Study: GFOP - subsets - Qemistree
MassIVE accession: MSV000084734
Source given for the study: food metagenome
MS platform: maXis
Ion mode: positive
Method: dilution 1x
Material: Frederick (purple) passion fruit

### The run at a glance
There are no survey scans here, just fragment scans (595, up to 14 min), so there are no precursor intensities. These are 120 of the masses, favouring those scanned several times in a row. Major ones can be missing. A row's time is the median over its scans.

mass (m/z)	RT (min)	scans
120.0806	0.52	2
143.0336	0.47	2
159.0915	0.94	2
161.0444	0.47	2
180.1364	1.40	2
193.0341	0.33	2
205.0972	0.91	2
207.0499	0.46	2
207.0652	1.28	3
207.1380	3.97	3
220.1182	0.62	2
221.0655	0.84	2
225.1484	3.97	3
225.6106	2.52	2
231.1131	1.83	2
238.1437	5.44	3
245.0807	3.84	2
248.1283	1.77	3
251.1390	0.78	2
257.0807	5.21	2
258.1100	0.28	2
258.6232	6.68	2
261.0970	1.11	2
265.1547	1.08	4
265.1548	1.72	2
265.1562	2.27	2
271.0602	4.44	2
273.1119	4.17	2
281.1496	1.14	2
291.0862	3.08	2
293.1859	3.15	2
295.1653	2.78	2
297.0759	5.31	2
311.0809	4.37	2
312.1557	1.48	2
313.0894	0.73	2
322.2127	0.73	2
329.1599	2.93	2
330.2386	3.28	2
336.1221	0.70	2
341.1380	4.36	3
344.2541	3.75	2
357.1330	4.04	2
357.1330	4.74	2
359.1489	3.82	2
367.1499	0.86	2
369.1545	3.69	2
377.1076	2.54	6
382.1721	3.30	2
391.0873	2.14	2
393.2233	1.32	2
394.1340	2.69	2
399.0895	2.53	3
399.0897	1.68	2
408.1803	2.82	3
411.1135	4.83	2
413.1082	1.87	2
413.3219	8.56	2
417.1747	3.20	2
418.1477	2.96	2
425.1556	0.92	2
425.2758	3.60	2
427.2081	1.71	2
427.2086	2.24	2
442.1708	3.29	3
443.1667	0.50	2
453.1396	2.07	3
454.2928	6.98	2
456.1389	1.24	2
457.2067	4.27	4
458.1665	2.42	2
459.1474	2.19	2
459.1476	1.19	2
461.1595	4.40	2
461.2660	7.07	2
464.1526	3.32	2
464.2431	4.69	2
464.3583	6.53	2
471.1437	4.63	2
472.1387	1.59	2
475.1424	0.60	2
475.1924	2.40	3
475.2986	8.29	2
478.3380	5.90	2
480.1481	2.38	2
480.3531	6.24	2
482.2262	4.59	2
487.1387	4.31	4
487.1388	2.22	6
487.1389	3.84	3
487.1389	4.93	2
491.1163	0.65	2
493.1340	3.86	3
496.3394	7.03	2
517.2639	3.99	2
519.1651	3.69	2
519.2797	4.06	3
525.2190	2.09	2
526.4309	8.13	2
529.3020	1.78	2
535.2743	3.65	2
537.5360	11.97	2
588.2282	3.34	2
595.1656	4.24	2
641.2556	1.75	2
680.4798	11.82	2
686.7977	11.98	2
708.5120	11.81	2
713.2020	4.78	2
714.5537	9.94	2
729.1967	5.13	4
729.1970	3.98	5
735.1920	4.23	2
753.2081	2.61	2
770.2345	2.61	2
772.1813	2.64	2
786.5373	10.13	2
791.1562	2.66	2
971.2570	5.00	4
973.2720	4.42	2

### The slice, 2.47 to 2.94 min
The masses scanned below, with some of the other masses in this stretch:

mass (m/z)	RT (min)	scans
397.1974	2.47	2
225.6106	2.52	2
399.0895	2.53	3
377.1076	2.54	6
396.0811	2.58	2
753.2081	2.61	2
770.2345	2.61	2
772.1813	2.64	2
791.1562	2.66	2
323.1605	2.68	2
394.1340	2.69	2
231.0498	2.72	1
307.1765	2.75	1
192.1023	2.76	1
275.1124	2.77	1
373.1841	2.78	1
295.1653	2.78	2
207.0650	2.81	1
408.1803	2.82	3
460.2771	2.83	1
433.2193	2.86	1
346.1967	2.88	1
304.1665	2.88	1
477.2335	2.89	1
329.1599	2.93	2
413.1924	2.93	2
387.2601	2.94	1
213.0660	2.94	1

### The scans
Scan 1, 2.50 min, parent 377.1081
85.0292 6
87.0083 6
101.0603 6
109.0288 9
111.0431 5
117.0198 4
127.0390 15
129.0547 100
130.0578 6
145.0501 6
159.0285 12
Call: Tentatively Furaneol 4-(6-malonylglucoside), CC1=C(OC2OC(COC(=O)CC(=O)O)C(O)C(O)C2O)C(=O)C(C)O1 or a related isomer (C15H20O11, [M+H]+). Confidence 0.54.
Fragment ions:
- 85.0292 C4H5O2+
- 87.0083 C3H3O3+
- 101.0603 C5H9O2+
- 109.0288 C6H5O2+
- 111.0431 C6H7O2+
- 127.0390 C6H7O3+
- 129.0547 C6H9O3+
- 145.0501 C6H9O4+
- 159.0285 C6H7O5+

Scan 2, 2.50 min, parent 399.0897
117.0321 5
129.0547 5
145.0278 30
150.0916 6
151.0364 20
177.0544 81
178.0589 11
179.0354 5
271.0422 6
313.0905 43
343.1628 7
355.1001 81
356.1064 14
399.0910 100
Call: Appears at about the same time as scan 1, and together they fit one molecule, C15H20O11, as [M+H]+ there and [M+Na]+ here. So this ion is probably C15H20NaO11+.
Candidates for C15H20O11 [M+Na]+, with the chance of each:
- Furaneol 4-(6-malonylglucoside), CC1=C(OC2OC(COC(=O)CC(=O)O)C(O)C(O)C2O)C(=O)C(C)O1 (0.34)
- CC1=C(OC2OC(COC(=O)CC(=O)O)C(O)C(O)C2O)OC(C)C1=O (0.04)
- other (0.62)
Fragment ions:
- 129.0547 C6H9O3+
- 145.0278 C9H5O2+
- 151.0364 C6H8NaO3+
- 177.0544 C10H9O3+
- 271.0422 C9H12NaO8+
- 313.0905 C14H17O8+ (loss of CH3NaO3)
- 355.1001 C14H20NaO9+ (loss of CO2)
- 399.0910 C15H20NaO11+ (precursor)

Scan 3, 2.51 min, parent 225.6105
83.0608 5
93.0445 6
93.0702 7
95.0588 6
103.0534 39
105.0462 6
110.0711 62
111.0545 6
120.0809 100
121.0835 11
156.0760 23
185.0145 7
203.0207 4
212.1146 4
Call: Unknown.

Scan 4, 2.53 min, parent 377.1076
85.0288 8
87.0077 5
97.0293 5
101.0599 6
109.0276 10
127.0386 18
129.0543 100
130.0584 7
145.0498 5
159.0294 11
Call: Tentatively Furaneol 4-(6-malonylglucoside), CC1=C(OC2OC(COC(=O)CC(=O)O)C(O)C(O)C2O)C(=O)C(C)O1 or a related isomer (C15H20O11, [M+H]+). Confidence 0.54.
Fragment ions:
- 85.0288 C4H5O2+
- 87.0077 C3H3O3+
- 101.0599 C5H9O2+
- 109.0276 C6H5O2+
- 127.0386 C6H7O3+
- 129.0543 C6H9O3+
- 145.0498 C6H9O4+
- 159.0294 C6H7O5+

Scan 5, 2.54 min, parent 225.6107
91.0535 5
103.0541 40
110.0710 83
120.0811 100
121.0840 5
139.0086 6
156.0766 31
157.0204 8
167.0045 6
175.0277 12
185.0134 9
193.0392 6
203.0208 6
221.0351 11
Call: No annotation.

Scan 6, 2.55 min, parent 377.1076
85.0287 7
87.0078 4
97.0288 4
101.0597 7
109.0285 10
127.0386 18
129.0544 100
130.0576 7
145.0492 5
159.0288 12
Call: The ion is C15H21O11+. Confidence 0.99.
Fragment ions:
- 85.0287 C4H5O2+
- 87.0078 C3H3O3+
- 97.0288 C5H5O2+
- 101.0597 C5H9O2+
- 109.0285 C6H5O2+
- 127.0386 C6H7O3+
- 129.0544 C6H9O3+
- 145.0492 C6H9O4+
- 159.0288 C6H7O5+

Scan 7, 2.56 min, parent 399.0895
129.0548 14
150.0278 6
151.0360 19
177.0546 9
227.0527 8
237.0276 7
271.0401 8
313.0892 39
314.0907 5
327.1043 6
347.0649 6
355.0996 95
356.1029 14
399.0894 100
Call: Comes out with scan 1, and the two masses fit one molecule, C15H20O11, as [M+H]+ there and [M+Na]+ here. Tentatively Furaneol 4-(6-malonylglucoside), CC1=C(OC2OC(COC(=O)CC(=O)O)C(O)C(O)C2O)C(=O)C(C)O1 or a related isomer (C15H20O11, [M+Na]+). Confidence 0.54.
Fragment ions:
- 129.0548 C6H9O3+
- 151.0360 C6H8NaO3+
- 177.0546 C10H9O3+
- 227.0527 C8H12NaO6+
- 313.0892 C12H18NaO8+ (loss of C3H2O3)
- 327.1043 C13H20NaO8+ (loss of C2O3)
- 355.0996 C14H20NaO9+ (loss of CO2)
- 399.0894 C15H20NaO11+ (precursor)

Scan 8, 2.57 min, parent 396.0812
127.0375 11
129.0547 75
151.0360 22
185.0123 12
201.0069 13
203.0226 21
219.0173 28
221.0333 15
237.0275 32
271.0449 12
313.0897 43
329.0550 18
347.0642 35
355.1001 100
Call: Low-mass fragments fit 129.0547 C6H9O3+.

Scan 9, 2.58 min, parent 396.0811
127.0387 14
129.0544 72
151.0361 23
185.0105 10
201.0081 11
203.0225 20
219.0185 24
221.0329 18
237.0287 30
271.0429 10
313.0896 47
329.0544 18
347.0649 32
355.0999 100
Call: Low-mass fragments fit 129.0544 C6H9O3+, 127.0387 C6H7O3+.

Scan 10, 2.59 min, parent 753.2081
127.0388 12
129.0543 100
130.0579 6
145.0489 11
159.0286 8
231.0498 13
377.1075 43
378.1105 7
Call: Elutes with scan 1, and the two masses fit one molecule, C15H20O11, as [M+H]+ there and [2M+H]+ here. So this ion is probably C30H41O22+.
Fragment ions:
- 127.0388 C6H7O3+
- 129.0543 C6H9O3+
- 145.0489 C6H9O4+
- 159.0286 C6H7O5+
- 231.0498 C9H11O7+
- 377.1075 C15H21O11+

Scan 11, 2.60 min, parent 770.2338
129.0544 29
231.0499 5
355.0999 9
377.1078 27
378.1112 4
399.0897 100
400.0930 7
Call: Appears at about the same time as scan 1, and together they fit one molecule, C15H20O11, as [M+H]+ there and [2M+NH4]+ here. The ion is then C30H44NO22+.
Fragment ions:
- 129.0544 C6H9O3+
- 231.0499 C9H11O7+
- 377.1078 C15H21O11+

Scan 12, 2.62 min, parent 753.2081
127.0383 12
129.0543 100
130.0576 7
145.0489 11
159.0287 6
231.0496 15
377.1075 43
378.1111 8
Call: Elutes with scan 1, and together they fit one molecule, C15H20O11, as [M+H]+ there and [2M+H]+ here. Without that clue: Low-mass fragments fit 159.0287 C6H7O5+, 129.0543 C6H9O3+.

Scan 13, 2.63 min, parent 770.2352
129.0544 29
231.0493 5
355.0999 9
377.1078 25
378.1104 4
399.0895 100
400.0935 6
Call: Comes out with scan 1, and the two masses fit one molecule, C15H20O11, as [M+H]+ there and [2M+NH4]+ here. That would make the ion C30H44NO22+.
Fragment ions:
- 129.0544 C6H9O3+
- 231.0493 C9H11O7+
- 377.1078 C15H21O11+

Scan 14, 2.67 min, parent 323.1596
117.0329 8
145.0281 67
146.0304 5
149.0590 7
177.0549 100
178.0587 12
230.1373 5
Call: C16H23N2O5+; most likely C16H22N2O5 as [M+H]+. No structure assigned. Confidence 0.98.
Candidates for C16H22N2O5 [M+H]+, with the chance of each:
- Feruloyl lysine, COc1cc(C=CC(=O)NCCCCC(N)C(=O)O)ccc1O (in silico) (0.12)
- COc1cc(C=CC(=O)NC(CCCCN)C(=O)O)ccc1O (in silico) (0.03)
- other (0.85)
Fragment ions:
- 117.0329 C8H5O+
- 145.0281 C9H5O2+
- 149.0590 C9H9O2+
- 177.0549 C10H9O3+

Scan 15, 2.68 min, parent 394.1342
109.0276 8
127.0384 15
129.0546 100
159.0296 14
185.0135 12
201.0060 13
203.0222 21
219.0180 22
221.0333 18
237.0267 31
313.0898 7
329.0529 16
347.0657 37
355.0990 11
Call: Tentatively Furaneol 4-(6-malonylglucoside), CC1=C(OC2OC(COC(=O)CC(=O)O)C(O)C(O)C2O)C(=O)C(C)O1 or a related isomer (C15H20O11, [M+NH4]+).

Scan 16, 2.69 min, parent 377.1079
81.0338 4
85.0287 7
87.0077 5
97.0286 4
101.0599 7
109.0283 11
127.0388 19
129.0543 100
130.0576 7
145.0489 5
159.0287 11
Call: The ion is C15H21O11+. Confidence 0.99.
Fragment ions:
- 81.0338 C5H5O+
- 85.0287 C4H5O2+
- 87.0077 C3H3O3+
- 97.0286 C5H5O2+
- 101.0599 C5H9O2+
- 109.0283 C6H5O2+
- 127.0388 C6H7O3+
- 129.0543 C6H9O3+
- 145.0489 C6H9O4+
- 159.0287 C6H7O5+

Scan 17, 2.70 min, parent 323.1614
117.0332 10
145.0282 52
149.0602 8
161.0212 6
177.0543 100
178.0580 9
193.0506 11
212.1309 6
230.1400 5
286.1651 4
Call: C16H23N2O5+; most likely C16H22N2O5 as [M+H]+. No structure assigned. Confidence 0.97. Class: Cinnamic acids and derivatives.
Candidates for C16H22N2O5 [M+H]+, with the chance of each:
- Feruloyl lysine, COc1cc(C=CC(=O)NCCCCC(N)C(=O)O)ccc1O (in silico) (0.12)
- COc1cc(C=CC(=O)NC(CCCCN)C(=O)O)ccc1O (in silico) (0.03)
- other (0.85)
Fragment ions:
- 117.0332 C8H5O+
- 145.0282 C9H5O2+
- 149.0602 C9H9O2+
- 177.0543 C10H9O3+

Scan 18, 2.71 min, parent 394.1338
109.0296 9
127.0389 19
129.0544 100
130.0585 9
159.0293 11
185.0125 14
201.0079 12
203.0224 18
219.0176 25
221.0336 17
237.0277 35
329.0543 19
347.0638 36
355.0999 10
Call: Tentatively Furaneol 4-(6-malonylglucoside), CC1=C(OC2OC(COC(=O)CC(=O)O)C(O)C(O)C2O)C(=O)C(C)O1 or a related isomer (C15H20O11, [M+NH4]+).

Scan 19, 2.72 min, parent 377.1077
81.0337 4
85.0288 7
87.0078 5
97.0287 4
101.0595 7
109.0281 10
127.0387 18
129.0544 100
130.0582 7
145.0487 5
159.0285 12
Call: Tentatively Furaneol 4-(6-malonylglucoside), CC1=C(OC2OC(COC(=O)CC(=O)O)C(O)C(O)C2O)C(=O)C(C)O1 or a related isomer (C15H20O11, [M+H]+). Confidence 0.54.
Fragment ions:
- 81.0337 C5H5O+
- 85.0288 C4H5O2+
- 87.0078 C3H3O3+
- 97.0287 C5H5O2+
- 101.0595 C5H9O2+
- 109.0281 C6H5O2+
- 127.0387 C6H7O3+
- 129.0544 C6H9O3+
- 145.0487 C6H9O4+
- 159.0285 C6H7O5+

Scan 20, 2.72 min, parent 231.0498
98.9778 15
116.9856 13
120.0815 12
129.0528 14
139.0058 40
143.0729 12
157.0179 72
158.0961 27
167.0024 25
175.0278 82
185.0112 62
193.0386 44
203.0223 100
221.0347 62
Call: No annotation.

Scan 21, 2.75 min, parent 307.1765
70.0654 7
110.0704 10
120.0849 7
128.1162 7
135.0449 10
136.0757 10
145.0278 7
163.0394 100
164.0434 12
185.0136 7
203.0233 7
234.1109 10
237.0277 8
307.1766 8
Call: C15H23N4O3+; most likely C15H22N4O3 as [M+H]+. No structure assigned. Confidence 0.88. Class: Cinnamic acids and derivatives.
Candidates for C15H22N4O3 [M+H]+, with the chance of each:
- CNC(=N)NCCCCNC(=O)C=Cc1ccc(O)c(O)c1 (in silico) (0.12)
- CN(CCCCNC(=O)C=Cc1ccc(O)c(O)c1)C(=N)N (in silico) (0.05)
- other (0.83)
Fragment ions:
- 70.0654 C4H8N+
- 110.0704 C5H8N3+
- 136.0757 C8H10NO+
- 145.0278 C9H5O2+
- 163.0394 C9H7O3+
- 234.1109 C11H14N4O2+•
- 307.1766 C15H23N4O3+ (precursor)

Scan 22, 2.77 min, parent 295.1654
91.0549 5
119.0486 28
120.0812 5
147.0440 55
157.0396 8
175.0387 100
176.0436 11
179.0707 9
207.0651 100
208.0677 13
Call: The ion is C15H23N2O4+. Confidence 0.99.
Fragment ions:
- 91.0549 C7H7+
- 119.0486 C8H7O+
- 120.0812 C8H10N+
- 147.0440 C9H7O2+
- 157.0396 C9H5N2O+
- 179.0707 C10H11O3+
- 207.0651 C11H11O4+ (loss of C4H12N2)

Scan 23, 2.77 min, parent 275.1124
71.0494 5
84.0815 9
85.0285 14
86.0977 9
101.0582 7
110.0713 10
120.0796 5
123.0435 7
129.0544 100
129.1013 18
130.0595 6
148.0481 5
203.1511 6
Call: Mass differences fit C6H10O4 to 129.0544. Tentative formulas, best first: C12H19O7+ 0.75. If right, neutral C12H18O7, [M+H]+. Under C12H19O7+: assigned ions: 129.0544 C6H9O3+, 123.0435 C7H7O2+, 85.0285 C4H5O2+, 71.0494 C4H7O+.

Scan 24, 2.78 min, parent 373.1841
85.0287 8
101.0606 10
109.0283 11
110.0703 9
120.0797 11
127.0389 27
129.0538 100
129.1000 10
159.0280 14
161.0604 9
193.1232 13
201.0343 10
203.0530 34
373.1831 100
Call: Low-mass fragments fit 127.0389 C6H7O3+, 109.0283 C6H5O2+, 85.0287 C4H5O2+.

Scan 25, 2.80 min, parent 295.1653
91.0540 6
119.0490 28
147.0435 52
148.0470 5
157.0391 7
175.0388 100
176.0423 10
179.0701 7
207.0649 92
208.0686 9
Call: The ion is C15H23N2O4+. Confidence 0.99.
Fragment ions:
- 91.0540 C7H7+
- 119.0490 C8H7O+
- 147.0435 C9H7O2+
- 157.0391 C9H5N2O+
- 179.0701 C10H11O3+
- 207.0649 C11H11O4+ (loss of C4H12N2)

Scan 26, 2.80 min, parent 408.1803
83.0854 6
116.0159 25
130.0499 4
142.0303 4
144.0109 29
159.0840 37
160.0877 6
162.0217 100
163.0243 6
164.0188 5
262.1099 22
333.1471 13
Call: C16H30N3O7S+; most likely C16H29N3O7S as [M+H]+. No structure assigned. Confidence 0.98. Class: Carboxylic acids and derivatives.
Fragment ions:
- 83.0854 C6H11+
- 116.0159 C4H6NOS+
- 130.0499 C5H8NO3+
- 144.0109 C5H6NO2S+
- 159.0840 C8H15OS+
- 162.0217 C5H8NO3S+
- 164.0188 C4H6NO6+
- 262.1099 C11H20NO4S+
- 333.1471 C14H25N2O5S+ (loss of C2H5NO2)

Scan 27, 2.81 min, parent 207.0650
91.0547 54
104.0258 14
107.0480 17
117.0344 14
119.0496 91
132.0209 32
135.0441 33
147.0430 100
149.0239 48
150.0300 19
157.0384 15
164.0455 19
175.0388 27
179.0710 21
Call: [M+H-H2O]+ of C11H12O5, probably Sinapic acid, COc1cc(C=CC(=O)O)cc(OC)c1O. Confidence 0.81. Class: Cinnamic acids and derivatives.
Candidates for C11H12O5 [M+H-H2O]+, with the chance of each:
- Sinapic acid, COc1cc(C=CC(=O)O)cc(OC)c1O (0.81)
- other (0.19)
Fragment ions:
- 91.0547 C7H7+ benzyl/tropylium
- 104.0258 C7H4O+•
- 119.0496 C8H7O+ (loss of C3H4O3)
- 135.0441 C8H7O2+ (loss of C3H4O2)
- 147.0430 C9H7O2+ coumaroyl acylium
- 149.0239 C8H5O3+ (loss of C3H6O)
- 175.0388 C10H7O3+ (loss of CH4O)
- 179.0710 C10H11O3+ (loss of CO)

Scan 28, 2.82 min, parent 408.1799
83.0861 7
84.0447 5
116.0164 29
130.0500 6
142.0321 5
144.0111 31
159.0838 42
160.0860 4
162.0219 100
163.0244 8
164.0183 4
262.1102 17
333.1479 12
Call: C16H30N3O7S+; most likely C16H29N3O7S as [M+H]+. No structure assigned. Confidence 0.98. Class: Carboxylic acids and derivatives.
Fragment ions:
- 83.0861 C6H11+
- 84.0447 C4H6NO+
- 116.0164 C4H6NOS+
- 130.0500 C5H8NO3+
- 142.0321 C6H8NOS+
- 144.0111 C5H6NO2S+
- 159.0838 C8H15OS+
- 162.0219 C5H8NO3S+
- 164.0183 C4H6NO6+
- 262.1102 C11H20NO4S+
- 333.1479 C14H25N2O5S+ (loss of C2H5NO2)

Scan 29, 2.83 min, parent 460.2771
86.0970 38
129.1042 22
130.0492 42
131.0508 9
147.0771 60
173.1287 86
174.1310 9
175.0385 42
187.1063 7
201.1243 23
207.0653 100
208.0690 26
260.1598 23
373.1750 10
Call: Low-mass fragments fit 173.1287 C8H17N2O2+.

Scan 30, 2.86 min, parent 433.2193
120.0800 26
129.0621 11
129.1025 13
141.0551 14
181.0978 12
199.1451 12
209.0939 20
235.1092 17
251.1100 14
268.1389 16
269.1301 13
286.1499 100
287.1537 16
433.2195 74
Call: C20H29N6O5+; most likely C20H28N6O5 as [M+H]+. No structure assigned. Confidence 0.92. Class: Polypeptides.
Candidates, with the chance of each:
- N=C(N)NCCCC(NC(=O)C1CCC(=O)N1)C(=O)NC(Cc1ccccc1)C(=O)O as [M+H]+ (in silico) (0.14)
- Glu-Arg-Phe, NC(N)=NCCCC(NC(=O)C(N)CCC(=O)O)C(=O)NC(Cc1ccccc1)C(=O)O as [M+H-H2O]+ (0.04)
- other (0.82)
Fragment ions:
- 120.0800 C8H10N+
- 129.1025 C6H13N2O+
- 141.0551 C7H9O3+
- 181.0978 C9H13N2O2+
- 209.0939 C13H11N3+•
- 235.1092 C15H13N3+•
- 251.1100 C6H15N6O5+
- 286.1499 C11H20N5O4+
- 433.2195 C20H29N6O5+ (precursor)

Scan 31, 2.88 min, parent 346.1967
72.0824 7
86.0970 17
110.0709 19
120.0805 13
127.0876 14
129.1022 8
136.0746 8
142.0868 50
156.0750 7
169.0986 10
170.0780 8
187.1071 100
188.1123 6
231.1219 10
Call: C15H28N3O6+; most likely C15H27N3O6 as [M+H]+. No structure assigned. Confidence 0.95. Class: Polypeptides.
Candidates for C15H27N3O6 [M+H]+, with the chance of each:
- Asp-Val-Leu, CC(C)CC(NC(=O)C(NC(=O)C(N)CC(=O)O)C(C)C)C(=O)O (0.17)
- Asp-Val-Ile, CCC(C)C(NC(=O)C(NC(=O)C(N)CC(=O)O)C(C)C)C(=O)O (0.08)
- other (0.75)
Fragment ions:
- 86.0970 C5H12N+
- 110.0709 C5H8N3+
- 120.0805 C8H10N+
- 129.1022 C6H13N2O+
- 136.0746 C8H10NO+
- 142.0868 C7H12NO2+
- 187.1071 C8H15N2O3+
- 231.1219 C11H19O5+

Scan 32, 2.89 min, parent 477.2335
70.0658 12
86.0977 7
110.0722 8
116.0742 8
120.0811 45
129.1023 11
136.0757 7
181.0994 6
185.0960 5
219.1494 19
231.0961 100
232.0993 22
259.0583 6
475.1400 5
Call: Low-mass fragments fit 136.0757 C8H10NO+, 129.1023 C6H13N2O+.

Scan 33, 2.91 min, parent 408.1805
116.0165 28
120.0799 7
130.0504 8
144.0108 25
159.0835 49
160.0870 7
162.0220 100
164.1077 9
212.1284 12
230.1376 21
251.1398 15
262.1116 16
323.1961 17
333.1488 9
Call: C16H30N3O7S+; most likely C16H29N3O7S as [M+H]+. No structure assigned. Confidence 0.73. Class: Carboxylic acids and derivatives.
Fragment ions:
- 116.0165 C4H6NOS+
- 120.0799 C8H10N+
- 130.0504 C5H8NO3+
- 144.0108 C5H6NO2S+
- 159.0835 C8H15OS+
- 162.0220 C5H8NO3S+
- 164.1077 C10H14NO+
- 212.1284 C11H18NO3+
- 230.1376 C11H20NO4+

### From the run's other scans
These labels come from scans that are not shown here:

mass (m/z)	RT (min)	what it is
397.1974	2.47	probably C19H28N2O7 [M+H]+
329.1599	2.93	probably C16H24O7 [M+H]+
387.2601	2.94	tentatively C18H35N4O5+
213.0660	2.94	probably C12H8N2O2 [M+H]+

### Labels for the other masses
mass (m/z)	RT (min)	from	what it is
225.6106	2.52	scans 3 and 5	no label
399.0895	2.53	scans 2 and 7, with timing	probably [M+Na]+ of the molecule that gives 377.1076 (tentatively Furaneol 4-(6-malonylglucoside) or an isomer)
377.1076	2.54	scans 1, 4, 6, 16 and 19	tentatively Furaneol 4-(6-malonylglucoside) or an isomer, C15H20O11 [M+H]+
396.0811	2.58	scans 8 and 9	no label
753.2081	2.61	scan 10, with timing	probably [2M+H]+ of the molecule that gives 377.1076 (tentatively Furaneol 4-(6-malonylglucoside) or an isomer)
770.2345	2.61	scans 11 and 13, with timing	probably [2M+NH4]+ of the molecule that gives 377.1076 (tentatively Furaneol 4-(6-malonylglucoside) or an isomer)
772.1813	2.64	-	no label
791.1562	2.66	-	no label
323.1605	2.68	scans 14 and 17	probably C16H22N2O5 [M+H]+
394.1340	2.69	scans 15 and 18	tentatively Furaneol 4-(6-malonylglucoside) or an isomer, C15H20O11 [M+NH4]+
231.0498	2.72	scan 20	no label
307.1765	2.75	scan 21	probably C15H22N4O3 [M+H]+
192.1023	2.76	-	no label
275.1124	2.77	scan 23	no label
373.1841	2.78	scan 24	no label
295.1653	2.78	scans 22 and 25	C15H23N2O4+
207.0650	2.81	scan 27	likely Sinapic acid, C11H12O5 [M+H-H2O]+
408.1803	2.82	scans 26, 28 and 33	probably C16H29N3O7S [M+H]+
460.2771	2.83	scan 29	no label
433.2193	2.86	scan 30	probably C20H28N6O5 [M+H]+
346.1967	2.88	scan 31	probably C15H27N3O6 [M+H]+
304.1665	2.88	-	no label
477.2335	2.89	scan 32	no label
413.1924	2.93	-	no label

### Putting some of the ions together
- At 2.54 min, 4 masses probably come from one molecule, tentatively Furaneol 4-(6-malonylglucoside) or an isomer (C15H20O11): 377.1076 [M+H]+, 399.0895 [M+Na]+, 753.2081 [2M+H]+ and 770.2345 [2M+NH4]+.